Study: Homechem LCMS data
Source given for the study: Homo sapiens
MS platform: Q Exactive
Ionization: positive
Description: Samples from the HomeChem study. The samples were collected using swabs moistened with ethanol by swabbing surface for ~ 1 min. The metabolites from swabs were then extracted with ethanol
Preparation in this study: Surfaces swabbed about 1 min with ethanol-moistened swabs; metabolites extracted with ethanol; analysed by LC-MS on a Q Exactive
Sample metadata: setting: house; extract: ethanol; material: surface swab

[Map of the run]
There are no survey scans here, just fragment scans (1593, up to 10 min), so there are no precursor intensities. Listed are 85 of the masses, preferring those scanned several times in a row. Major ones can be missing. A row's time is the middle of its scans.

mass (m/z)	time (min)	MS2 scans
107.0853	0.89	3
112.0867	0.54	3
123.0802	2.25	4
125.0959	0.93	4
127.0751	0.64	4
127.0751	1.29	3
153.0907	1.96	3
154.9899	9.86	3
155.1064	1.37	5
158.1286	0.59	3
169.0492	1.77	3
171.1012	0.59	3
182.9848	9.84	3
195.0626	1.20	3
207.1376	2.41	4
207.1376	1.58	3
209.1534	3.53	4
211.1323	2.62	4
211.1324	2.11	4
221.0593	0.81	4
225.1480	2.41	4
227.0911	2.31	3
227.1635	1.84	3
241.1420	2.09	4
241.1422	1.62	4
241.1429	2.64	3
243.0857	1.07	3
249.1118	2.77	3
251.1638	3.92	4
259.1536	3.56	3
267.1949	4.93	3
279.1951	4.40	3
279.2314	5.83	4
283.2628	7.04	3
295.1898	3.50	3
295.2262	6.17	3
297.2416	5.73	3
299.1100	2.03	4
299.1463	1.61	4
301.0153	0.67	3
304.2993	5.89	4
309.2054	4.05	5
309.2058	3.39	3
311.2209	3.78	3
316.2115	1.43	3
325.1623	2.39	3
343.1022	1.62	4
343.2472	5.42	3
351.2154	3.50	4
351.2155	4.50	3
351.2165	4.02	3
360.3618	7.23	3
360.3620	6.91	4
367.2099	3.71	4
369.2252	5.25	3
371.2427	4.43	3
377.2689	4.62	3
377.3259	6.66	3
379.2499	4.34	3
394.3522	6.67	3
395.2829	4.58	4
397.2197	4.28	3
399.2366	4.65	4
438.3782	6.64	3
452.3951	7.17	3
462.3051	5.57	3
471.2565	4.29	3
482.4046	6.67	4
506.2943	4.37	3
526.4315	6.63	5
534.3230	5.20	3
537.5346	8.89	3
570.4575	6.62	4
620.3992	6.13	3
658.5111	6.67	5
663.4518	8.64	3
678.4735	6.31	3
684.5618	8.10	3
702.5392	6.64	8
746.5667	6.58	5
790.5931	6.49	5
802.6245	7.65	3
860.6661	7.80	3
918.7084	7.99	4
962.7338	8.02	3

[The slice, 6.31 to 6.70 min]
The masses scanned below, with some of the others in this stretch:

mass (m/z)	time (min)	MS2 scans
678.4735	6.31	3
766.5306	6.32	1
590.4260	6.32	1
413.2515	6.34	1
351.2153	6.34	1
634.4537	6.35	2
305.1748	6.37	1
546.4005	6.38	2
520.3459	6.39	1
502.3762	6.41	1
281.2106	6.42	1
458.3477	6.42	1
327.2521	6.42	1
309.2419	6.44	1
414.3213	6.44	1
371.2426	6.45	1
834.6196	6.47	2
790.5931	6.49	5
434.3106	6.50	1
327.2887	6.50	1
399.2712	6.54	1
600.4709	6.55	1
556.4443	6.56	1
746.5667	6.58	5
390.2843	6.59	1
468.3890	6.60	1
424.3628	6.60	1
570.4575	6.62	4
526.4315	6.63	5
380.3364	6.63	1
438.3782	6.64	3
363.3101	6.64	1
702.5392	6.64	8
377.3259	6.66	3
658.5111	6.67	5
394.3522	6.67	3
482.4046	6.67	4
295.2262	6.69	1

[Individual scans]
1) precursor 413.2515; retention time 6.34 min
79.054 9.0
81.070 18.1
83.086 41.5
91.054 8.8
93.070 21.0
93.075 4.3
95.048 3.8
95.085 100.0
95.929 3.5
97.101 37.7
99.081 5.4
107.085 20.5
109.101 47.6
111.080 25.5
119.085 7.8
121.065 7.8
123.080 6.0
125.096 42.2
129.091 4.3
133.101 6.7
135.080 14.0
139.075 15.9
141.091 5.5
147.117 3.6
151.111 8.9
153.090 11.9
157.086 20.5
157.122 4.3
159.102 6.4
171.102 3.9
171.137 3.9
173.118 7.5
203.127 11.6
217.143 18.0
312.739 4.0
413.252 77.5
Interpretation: By mass alone: 173.118 C9H17O3+, 159.102 C8H15O3+, 157.086 C8H13O3+, 151.111 C10H15O+, 133.101 C10H13+, 121.065 C8H9O+, 119.085 C9H11+, 111.080 C7H11O+, 109.101 C8H13+, 107.085 C8H11+, 99.081 C6H11O+, 97.101 C7H13+, 95.085 C7H11+, 93.070 C7H9+, 91.054 C7H7+, 83.086 C6H11+, 81.070 C6H9+, 79.054 C6H7+. Tentative formulas, best first: C22H37O7+ 0.50. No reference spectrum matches.

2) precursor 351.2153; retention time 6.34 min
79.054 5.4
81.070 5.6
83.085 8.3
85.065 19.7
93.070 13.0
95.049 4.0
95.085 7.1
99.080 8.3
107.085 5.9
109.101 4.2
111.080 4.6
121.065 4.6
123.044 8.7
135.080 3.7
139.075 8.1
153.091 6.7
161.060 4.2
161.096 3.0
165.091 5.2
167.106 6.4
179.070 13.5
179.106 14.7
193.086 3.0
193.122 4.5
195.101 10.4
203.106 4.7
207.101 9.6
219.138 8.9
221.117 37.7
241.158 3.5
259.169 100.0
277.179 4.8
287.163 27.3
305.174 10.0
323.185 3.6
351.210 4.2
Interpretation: Ion C20H31O5+, likely [M+H]+ of C20H30O5; structure open. This scan alone may not settle the call.
Assigned peaks: 79.054 C6H7+; 81.070 C6H9+; 83.085 C6H11+; 85.065 C5H9O+; 93.070 C7H9+; 95.049 C6H7O+; 95.085 C7H11+; 99.080 C6H11O+; 107.085 C8H11+; 109.101 C8H13+; 111.080 C7H11O+; 121.065 C8H9O+; 123.044 C7H7O2+; 139.075 C8H11O2+; 153.091 C9H13O2+; 161.060 C10H9O2+; 165.091 C10H13O2+; 167.106 C10H15O2+; 179.070 C10H11O3+; 179.106 C11H15O2+; 193.122 C12H17O2+; 195.101 C11H15O3+; 203.106 C13H15O2+; 207.101 C12H15O3+; 219.138 C14H19O2+; 221.117 C13H17O3+; 259.169 C17H23O2+ loss of C3H8O3; 277.179 C17H25O3+ loss of C3H6O2; 287.163 C18H23O3+; 305.174 C18H25O4+ loss of C2H6O

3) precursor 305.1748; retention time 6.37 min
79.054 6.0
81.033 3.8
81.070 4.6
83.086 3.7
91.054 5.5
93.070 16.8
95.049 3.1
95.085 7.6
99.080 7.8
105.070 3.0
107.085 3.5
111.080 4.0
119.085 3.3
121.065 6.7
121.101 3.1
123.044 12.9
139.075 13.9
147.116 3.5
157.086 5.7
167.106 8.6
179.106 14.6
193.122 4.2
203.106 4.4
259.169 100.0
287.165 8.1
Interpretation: The ion is C18H25O4+.
Assigned peaks: 79.054 C6H7+; 81.070 C6H9+; 91.054 C7H7+; 93.070 C7H9+; 95.085 C7H11+; 99.080 C6H11O+; 121.065 C8H9O+; 123.044 C7H7O2+; 139.075 C8H11O2+; 157.086 C8H13O3+; 167.106 C10H15O2+; 179.106 C11H15O2+; 193.122 C12H17O2+; 203.106 C13H15O2+; 259.169 C17H23O2+ loss of CH2O2; 287.165 C18H23O3+ loss of H2O

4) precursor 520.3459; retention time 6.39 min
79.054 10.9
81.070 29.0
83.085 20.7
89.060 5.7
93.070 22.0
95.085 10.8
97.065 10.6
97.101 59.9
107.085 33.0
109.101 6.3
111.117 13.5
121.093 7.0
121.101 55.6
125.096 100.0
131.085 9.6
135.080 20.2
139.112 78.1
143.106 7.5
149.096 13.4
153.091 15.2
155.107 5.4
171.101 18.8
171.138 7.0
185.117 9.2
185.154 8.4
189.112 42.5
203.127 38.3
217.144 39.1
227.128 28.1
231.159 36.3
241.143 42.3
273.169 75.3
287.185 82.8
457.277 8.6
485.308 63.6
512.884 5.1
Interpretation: Ion C26H50NO9+, likely [M+NH4]+ of C26H46O9; structure open. Class: Glycerolipids.
Assigned peaks: 79.054 C6H7+; 81.070 C6H9+; 83.085 C6H11+; 89.060 C4H9O2+; 93.070 C7H9+; 95.085 C7H11+; 97.065 C6H9O+; 97.101 C7H13+; 107.085 C8H11+; 109.101 C8H13+; 111.117 C8H15+; 121.101 C9H13+; 131.085 C10H11+; 139.112 C9H15O+; 143.106 C8H15O2+; 149.096 C10H13O+; 153.091 C9H13O2+; 155.107 C9H15O2+; 171.101 C9H15O3+; 171.138 C10H19O2+; 185.117 C10H17O3+; 185.154 C11H21O2+; 189.112 C9H17O4+; 203.127 C10H19O4+; 217.144 C11H21O4+; 227.128 C12H19O4+; 231.159 C12H23O4+; 241.143 C13H21O4+; 273.169 C14H25O5+; 287.185 C15H27O5+; 457.277 C24H41O8+; 485.308 C26H45O8+ loss of H2O + NH3

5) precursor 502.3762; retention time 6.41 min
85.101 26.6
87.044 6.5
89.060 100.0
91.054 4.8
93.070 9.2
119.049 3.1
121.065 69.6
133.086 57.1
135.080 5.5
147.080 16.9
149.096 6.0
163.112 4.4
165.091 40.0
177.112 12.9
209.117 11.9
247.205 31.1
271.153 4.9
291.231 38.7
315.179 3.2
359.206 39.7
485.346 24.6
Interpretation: Ion C27H52NO7+, likely [M+NH4]+ of C27H48O7; structure open.
Assigned peaks: 85.101 C6H13+; 87.044 C4H7O2+; 91.054 C7H7+; 93.070 C7H9+; 121.065 C8H9O+; 147.080 C10H11O+; 149.096 C10H13O+; 163.112 C11H15O+; 165.091 C10H13O2+; 209.117 C12H17O3+; 247.205 C17H27O+; 271.153 C14H23O5+; 359.206 C18H31O7+; 485.346 C27H49O7+ loss of NH3
Ranked candidates for C27H48O7 [M+NH4]+: 0.21 CCCCCCC(C)(C)c1ccc(OCCOCCOCCOCCOCCOCCO)cc1; 0.14 CCCCCCCCCc1ccc(OCCOCCOCCOCCOCCOCCO)cc1; 0.65 other

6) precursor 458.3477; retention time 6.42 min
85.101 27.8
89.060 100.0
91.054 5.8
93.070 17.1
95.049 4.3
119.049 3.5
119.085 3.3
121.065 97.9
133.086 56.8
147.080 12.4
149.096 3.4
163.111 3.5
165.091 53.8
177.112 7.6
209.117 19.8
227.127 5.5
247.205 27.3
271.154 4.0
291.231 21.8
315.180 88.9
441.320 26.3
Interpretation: Ion C25H48NO6+, likely [M+NH4]+ of C25H44O6; structure open. Class: Benzene and substituted derivatives.
Assigned peaks: 85.101 C6H13+; 91.054 C7H7+; 93.070 C7H9+; 95.049 C6H7O+; 121.065 C8H9O+; 147.080 C10H11O+; 165.091 C10H13O2+; 209.117 C12H17O3+; 227.127 C12H19O4+; 247.205 C17H27O+; 315.180 C16H27O6+; 441.320 C25H45O6+ loss of NH3
Ranked candidates for C25H44O6 [M+NH4]+: 0.28 CCCCCCC(C)(C)c1ccc(OCCOCCOCCOCCOCCO)cc1; 0.14 CCCCCCCCCc1ccc(OCCOCCOCCOCCOCCO)cc1; 0.58 other

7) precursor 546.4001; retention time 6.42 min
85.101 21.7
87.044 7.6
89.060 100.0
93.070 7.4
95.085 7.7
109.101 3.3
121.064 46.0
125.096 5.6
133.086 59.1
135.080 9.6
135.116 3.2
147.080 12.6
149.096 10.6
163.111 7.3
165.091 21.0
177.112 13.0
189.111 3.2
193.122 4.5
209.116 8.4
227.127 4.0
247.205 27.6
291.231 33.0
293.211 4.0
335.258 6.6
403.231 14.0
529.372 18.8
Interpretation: Tentatively CCCCCCCCCc1ccc(OCCOCCOCCOCCOCCOCCOCCO)cc1 or a related isomer (C29H52O8, [M+NH4]+).
Assigned peaks: 85.101 C6H13+; 87.044 C4H7O2+; 93.070 C7H9+; 95.085 C7H11+; 121.064 C8H9O+; 147.080 C10H11O+; 149.096 C10H13O+; 163.111 C11H15O+; 165.091 C10H13O2+; 193.122 C12H17O2+; 209.116 C12H17O3+; 247.205 C17H27O+; 291.231 C19H31O2+; 293.211 C18H29O3+; 403.231 C20H35O8+; 529.372 C29H53O8+ loss of NH3
Ranked candidates for C29H52O8 [M+NH4]+: 0.22 CCCCCCCCCc1ccc(OCCOCCOCCOCCOCCOCCOCCO)cc1; 0.18 CCCCCCC(C)(C)c1ccc(OCCOCCOCCOCCOCCOCCOCCO)cc1; 0.60 other

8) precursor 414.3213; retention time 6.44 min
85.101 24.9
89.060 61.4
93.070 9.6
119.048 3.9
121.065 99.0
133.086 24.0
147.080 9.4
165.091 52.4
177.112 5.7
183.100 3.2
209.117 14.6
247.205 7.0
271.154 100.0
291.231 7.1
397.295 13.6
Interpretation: Ion C23H44NO5+, likely [M+NH4]+ of C23H40O5; structure open.
Assigned peaks: 85.101 C6H13+; 93.070 C7H9+; 121.065 C8H9O+; 147.080 C10H11O+; 165.091 C10H13O2+; 209.117 C12H17O3+; 271.154 C14H23O5+; 397.295 C23H41O5+ loss of NH3

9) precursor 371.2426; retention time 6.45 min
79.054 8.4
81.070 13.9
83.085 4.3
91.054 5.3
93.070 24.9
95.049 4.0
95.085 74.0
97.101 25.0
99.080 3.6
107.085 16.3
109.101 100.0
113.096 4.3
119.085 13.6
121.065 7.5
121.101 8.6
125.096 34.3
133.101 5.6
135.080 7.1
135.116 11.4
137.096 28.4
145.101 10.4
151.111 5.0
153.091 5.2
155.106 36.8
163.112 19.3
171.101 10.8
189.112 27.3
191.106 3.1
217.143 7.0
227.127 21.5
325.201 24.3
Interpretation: Ion C20H35O6+, likely [M+H]+ of C20H34O6; structure open.
Assigned peaks: 79.054 C6H7+; 81.070 C6H9+; 83.085 C6H11+; 91.054 C7H7+; 93.070 C7H9+; 95.049 C6H7O+; 95.085 C7H11+; 97.101 C7H13+; 107.085 C8H11+; 109.101 C8H13+; 113.096 C7H13O+; 119.085 C9H11+; 121.065 C8H9O+; 121.101 C9H13+; 133.101 C10H13+; 135.116 C10H15+; 137.096 C9H13O+; 145.101 C11H13+; 151.111 C10H15O+; 153.091 C9H13O2+; 155.106 C9H15O2+; 163.112 C11H15O+; 171.101 C9H15O3+; 189.112 C9H17O4+; 217.143 C11H21O4+; 227.127 C12H19O4+; 325.201 C18H29O5+ loss of C2H6O

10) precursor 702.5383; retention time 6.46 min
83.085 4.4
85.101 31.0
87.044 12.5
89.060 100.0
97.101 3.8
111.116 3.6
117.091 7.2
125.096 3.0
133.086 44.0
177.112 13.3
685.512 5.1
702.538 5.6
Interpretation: Ion C35H76NO12+, likely [M+NH4]+ of C35H72O12; structure open. Class: Organooxygen compounds.
Assigned peaks: 83.085 C6H11+; 85.101 C6H13+; 87.044 C4H7O2+; 89.060 C4H9O2+; 117.091 C6H13O2+; 133.086 C6H13O3+; 177.112 C8H17O4+; 685.512 C35H73O12+ loss of NH3; 702.538 C35H76NO12+ precursor
Ranked candidates for C35H72O12 [M+NH4]+: 0.47 CCCCCCCCCCCCCOCCOCCOCCOCCOCCOCCOCCOCCOCCOCCOCCO; 0.04 CC(C)CCCCCCCCCCOCCOCCOCCOCCOCCOCCOCCOCCOCCOCCOCCO; 0.49 other

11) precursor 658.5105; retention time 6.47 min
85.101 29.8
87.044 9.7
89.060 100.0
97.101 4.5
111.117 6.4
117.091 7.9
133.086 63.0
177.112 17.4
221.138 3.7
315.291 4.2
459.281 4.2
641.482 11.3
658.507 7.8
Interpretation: Tentatively C13-Alcohol-10-ethoxylate, CCCCCCCCCCCCCOCCOCCOCCOCCOCCOCCOCCOCCOCCOCCO or a related isomer (C33H68O11, [M+NH4]+).
Assigned peaks: 85.101 C6H13+; 87.044 C4H7O2+; 89.060 C4H9O2+; 97.101 C7H13+; 111.117 C8H15+; 117.091 C6H13O2+; 133.086 C6H13O3+; 177.112 C8H17O4+; 459.281 C20H43O11+; 641.482 C33H69O11+ loss of NH3; 658.507 C33H72NO11+ precursor
Ranked candidates for C33H68O11 [M+NH4]+: 0.41 C13-Alcohol-10-ethoxylate, CCCCCCCCCCCCCOCCOCCOCCOCCOCCOCCOCCOCCOCCOCCO; 0.05 CC(C)CCCCCCCCCCOCCOCCOCCOCCOCCOCCOCCOCCOCCOCCO; 0.54 other

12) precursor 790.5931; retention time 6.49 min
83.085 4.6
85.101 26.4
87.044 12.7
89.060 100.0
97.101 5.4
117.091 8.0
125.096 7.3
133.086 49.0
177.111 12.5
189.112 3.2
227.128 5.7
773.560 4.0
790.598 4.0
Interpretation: Ion C39H84NO14+, likely [M+NH4]+ of C39H80O14; structure open.
Assigned peaks: 83.085 C6H11+; 85.101 C6H13+; 87.044 C4H7O2+; 89.060 C4H9O2+; 97.101 C7H13+; 117.091 C6H13O2+; 133.086 C6H13O3+; 177.111 C8H17O4+; 227.128 C12H19O4+
Ranked candidates for C39H80O14 [M+NH4]+: 0.45 CCCCCCCCCCCCCOCCOCCOCCOCCOCCOCCOCCOCCOCCOCCOCCOCCOCCO; 0.05 CC(C)CCCCCCCCCCOCCOCCOCCOCCOCCOCCOCCOCCOCCOCCOCCOCCOCCO; 0.50 other

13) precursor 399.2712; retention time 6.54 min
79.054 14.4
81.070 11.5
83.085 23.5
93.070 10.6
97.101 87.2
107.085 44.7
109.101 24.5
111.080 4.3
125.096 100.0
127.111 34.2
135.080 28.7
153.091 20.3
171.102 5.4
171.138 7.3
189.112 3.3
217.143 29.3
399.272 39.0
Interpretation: Tentative composition C22H39O6+. This scan alone may not settle the call.
Assigned peaks: 79.054 C6H7+; 81.070 C6H9+; 83.085 C6H11+; 93.070 C7H9+; 97.101 C7H13+; 107.085 C8H11+; 109.101 C8H13+; 111.080 C7H11O+; 127.111 C8H15O+; 153.091 C9H13O2+; 171.102 C9H15O3+; 171.138 C10H19O2+; 217.143 C11H21O4+; 399.272 C22H39O6+ precursor

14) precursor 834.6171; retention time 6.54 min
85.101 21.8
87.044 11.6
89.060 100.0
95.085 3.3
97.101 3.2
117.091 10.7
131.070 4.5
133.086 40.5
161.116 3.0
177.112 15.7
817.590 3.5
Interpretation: Tentatively CCCCCCCCCCCCCOCCOCCOCCOCCOCCOCCOCCOCCOCCOCCOCCOCCOCCOCCO or a related isomer (C41H84O15, [M+NH4]+).
Assigned peaks: 85.101 C6H13+; 87.044 C4H7O2+; 89.060 C4H9O2+; 117.091 C6H13O2+; 131.070 C6H11O3+; 133.086 C6H13O3+; 177.112 C8H17O4+
Ranked candidates for C41H84O15 [M+NH4]+: 0.37 CCCCCCCCCCCCCOCCOCCOCCOCCOCCOCCOCCOCCOCCOCCOCCOCCOCCOCCO; 0.05 CC(C)CCCCCCCCCCOCCOCCOCCOCCOCCOCCOCCOCCOCCOCCOCCOCCOCCOCCO; 0.58 other

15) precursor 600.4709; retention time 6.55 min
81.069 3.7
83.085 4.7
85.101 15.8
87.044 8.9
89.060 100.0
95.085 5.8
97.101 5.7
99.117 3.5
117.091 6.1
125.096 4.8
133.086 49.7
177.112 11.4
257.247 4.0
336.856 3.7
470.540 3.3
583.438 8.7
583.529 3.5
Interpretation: By mass alone: 97.101 C7H13+, 95.085 C7H11+, 89.060 C4H9O2+, 87.044 C4H7O2+, 85.101 C6H13+. Possible markers: 89.060 (polyethylene glycol unit). Formula: undetermined. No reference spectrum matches.

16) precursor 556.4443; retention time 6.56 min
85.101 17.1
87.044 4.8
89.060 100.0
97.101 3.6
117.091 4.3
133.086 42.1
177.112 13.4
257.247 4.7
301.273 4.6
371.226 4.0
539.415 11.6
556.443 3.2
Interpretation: Tentatively Octaethylene glycol monododecyl ether, CCCCCCCCCCCCOCCOCCOCCOCCOCCOCCOCCOCCO or a related isomer (C28H58O9, [M+NH4]+). Class: Organooxygen compounds.
Assigned peaks: 85.101 C6H13+; 87.044 C4H7O2+; 89.060 C4H9O2+; 117.091 C6H13O2+; 133.086 C6H13O3+; 177.112 C8H17O4+; 257.247 C16H33O2+; 301.273 C18H37O3+; 371.226 C16H35O9+; 539.415 C28H59O9+ loss of NH3; 556.443 C28H62NO9+ precursor

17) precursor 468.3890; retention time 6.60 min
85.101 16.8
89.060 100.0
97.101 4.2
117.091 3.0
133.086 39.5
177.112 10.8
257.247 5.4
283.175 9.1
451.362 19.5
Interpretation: Ion C24H54NO7+, likely [M+NH4]+ of C24H50O7; structure open.
Assigned peaks: 85.101 C6H13+; 97.101 C7H13+; 257.247 C16H33O2+; 283.175 C12H27O7+; 451.362 C24H51O7+ loss of NH3
Ranked candidates for C24H50O7 [M+NH4]+: 0.38 Hexaethylene glycol monododecyl ether, CCCCCCCCCCCCOCCOCCOCCOCCOCCOCCO; 0.05 CCCCCCCCCCC(C)OCCOCCOCCOCCOCCOCCO (in silico); 0.57 other

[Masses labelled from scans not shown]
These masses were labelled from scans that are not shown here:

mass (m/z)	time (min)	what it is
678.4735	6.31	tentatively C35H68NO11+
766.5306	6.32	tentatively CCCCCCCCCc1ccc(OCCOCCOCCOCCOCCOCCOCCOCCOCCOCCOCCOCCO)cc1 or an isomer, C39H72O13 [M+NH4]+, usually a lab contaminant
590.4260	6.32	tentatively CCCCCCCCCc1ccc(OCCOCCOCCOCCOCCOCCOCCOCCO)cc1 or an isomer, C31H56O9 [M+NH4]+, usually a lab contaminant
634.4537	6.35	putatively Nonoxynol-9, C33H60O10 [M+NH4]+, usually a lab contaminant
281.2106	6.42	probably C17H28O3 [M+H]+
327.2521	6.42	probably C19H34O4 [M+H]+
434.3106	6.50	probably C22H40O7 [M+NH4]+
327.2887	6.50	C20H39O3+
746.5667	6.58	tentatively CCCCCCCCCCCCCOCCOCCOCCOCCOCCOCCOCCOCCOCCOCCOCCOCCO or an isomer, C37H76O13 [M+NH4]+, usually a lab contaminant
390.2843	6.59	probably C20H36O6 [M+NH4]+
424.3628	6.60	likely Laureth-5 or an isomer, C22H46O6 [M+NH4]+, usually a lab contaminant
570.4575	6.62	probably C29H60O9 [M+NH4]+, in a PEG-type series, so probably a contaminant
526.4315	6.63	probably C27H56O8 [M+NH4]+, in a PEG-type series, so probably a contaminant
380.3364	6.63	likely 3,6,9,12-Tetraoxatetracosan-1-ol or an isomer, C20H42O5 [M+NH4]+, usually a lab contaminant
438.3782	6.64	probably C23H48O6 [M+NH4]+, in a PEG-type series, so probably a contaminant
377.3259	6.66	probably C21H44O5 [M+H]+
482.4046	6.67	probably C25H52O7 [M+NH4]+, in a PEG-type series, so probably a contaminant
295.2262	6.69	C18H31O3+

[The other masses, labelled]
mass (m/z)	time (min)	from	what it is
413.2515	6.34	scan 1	no label
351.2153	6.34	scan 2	probably C20H30O5 [M+H]+
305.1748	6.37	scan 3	C18H25O4+
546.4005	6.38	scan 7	tentatively CCCCCCCCCc1ccc(OCCOCCOCCOCCOCCOCCOCCO)cc1 or an isomer, C29H52O8 [M+NH4]+, usually a lab contaminant
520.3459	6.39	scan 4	probably C26H46O9 [M+NH4]+
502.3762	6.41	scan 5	probably C27H48O7 [M+NH4]+
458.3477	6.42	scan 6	probably C25H44O6 [M+NH4]+
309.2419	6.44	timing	probably [M+H-H2O]+ of the molecule that gives 327.2521 (C19H34O4)
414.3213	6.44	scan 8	probably C23H40O5 [M+NH4]+
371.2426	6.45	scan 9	probably C20H34O6 [M+H]+
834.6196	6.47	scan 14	tentatively CCCCCCCCCCCCCOCCOCCOCCOCCOCCOCCOCCOCCOCCOCCOCCOCCOCCOCCO or an isomer, C41H84O15 [M+NH4]+, usually a lab contaminant
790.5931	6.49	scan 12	probably C39H80O14 [M+NH4]+
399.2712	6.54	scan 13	tentatively C22H39O6+
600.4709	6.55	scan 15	no label
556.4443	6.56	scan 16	tentatively Octaethylene glycol monododecyl ether or an isomer, C28H58O9 [M+NH4]+, usually a lab contaminant
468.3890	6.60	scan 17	probably C24H50O7 [M+NH4]+
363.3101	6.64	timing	probably [M+H]+ of the molecule that gives 380.3364 (likely 3,6,9,12-Tetraoxatetracosan-1-ol or an isomer), usually a lab contaminant
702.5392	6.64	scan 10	probably C35H72O12 [M+NH4]+
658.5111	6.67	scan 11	tentatively C13-Alcohol-10-ethoxylate or an isomer, C33H68O11 [M+NH4]+, usually a lab contaminant
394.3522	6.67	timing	probably [M+NH4]+ of the molecule that gives 377.3259 (C21H44O5)

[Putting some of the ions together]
- At 6.42 min, 2 masses probably come from one molecule, C19H34O4: 327.2521 [M+H]+ and 309.2419 [M+H-H2O]+.
- At 6.63 min, 2 masses probably come from one molecule, likely 3,6,9,12-Tetraoxatetracosan-1-ol or an isomer (C20H42O5), usually a lab contaminant: 380.3364 [M+NH4]+ and 363.3101 [M+H]+.
- At 6.66 min, 2 masses probably come from one molecule, C21H44O5: 377.3259 [M+H]+ and 394.3522 [M+NH4]+.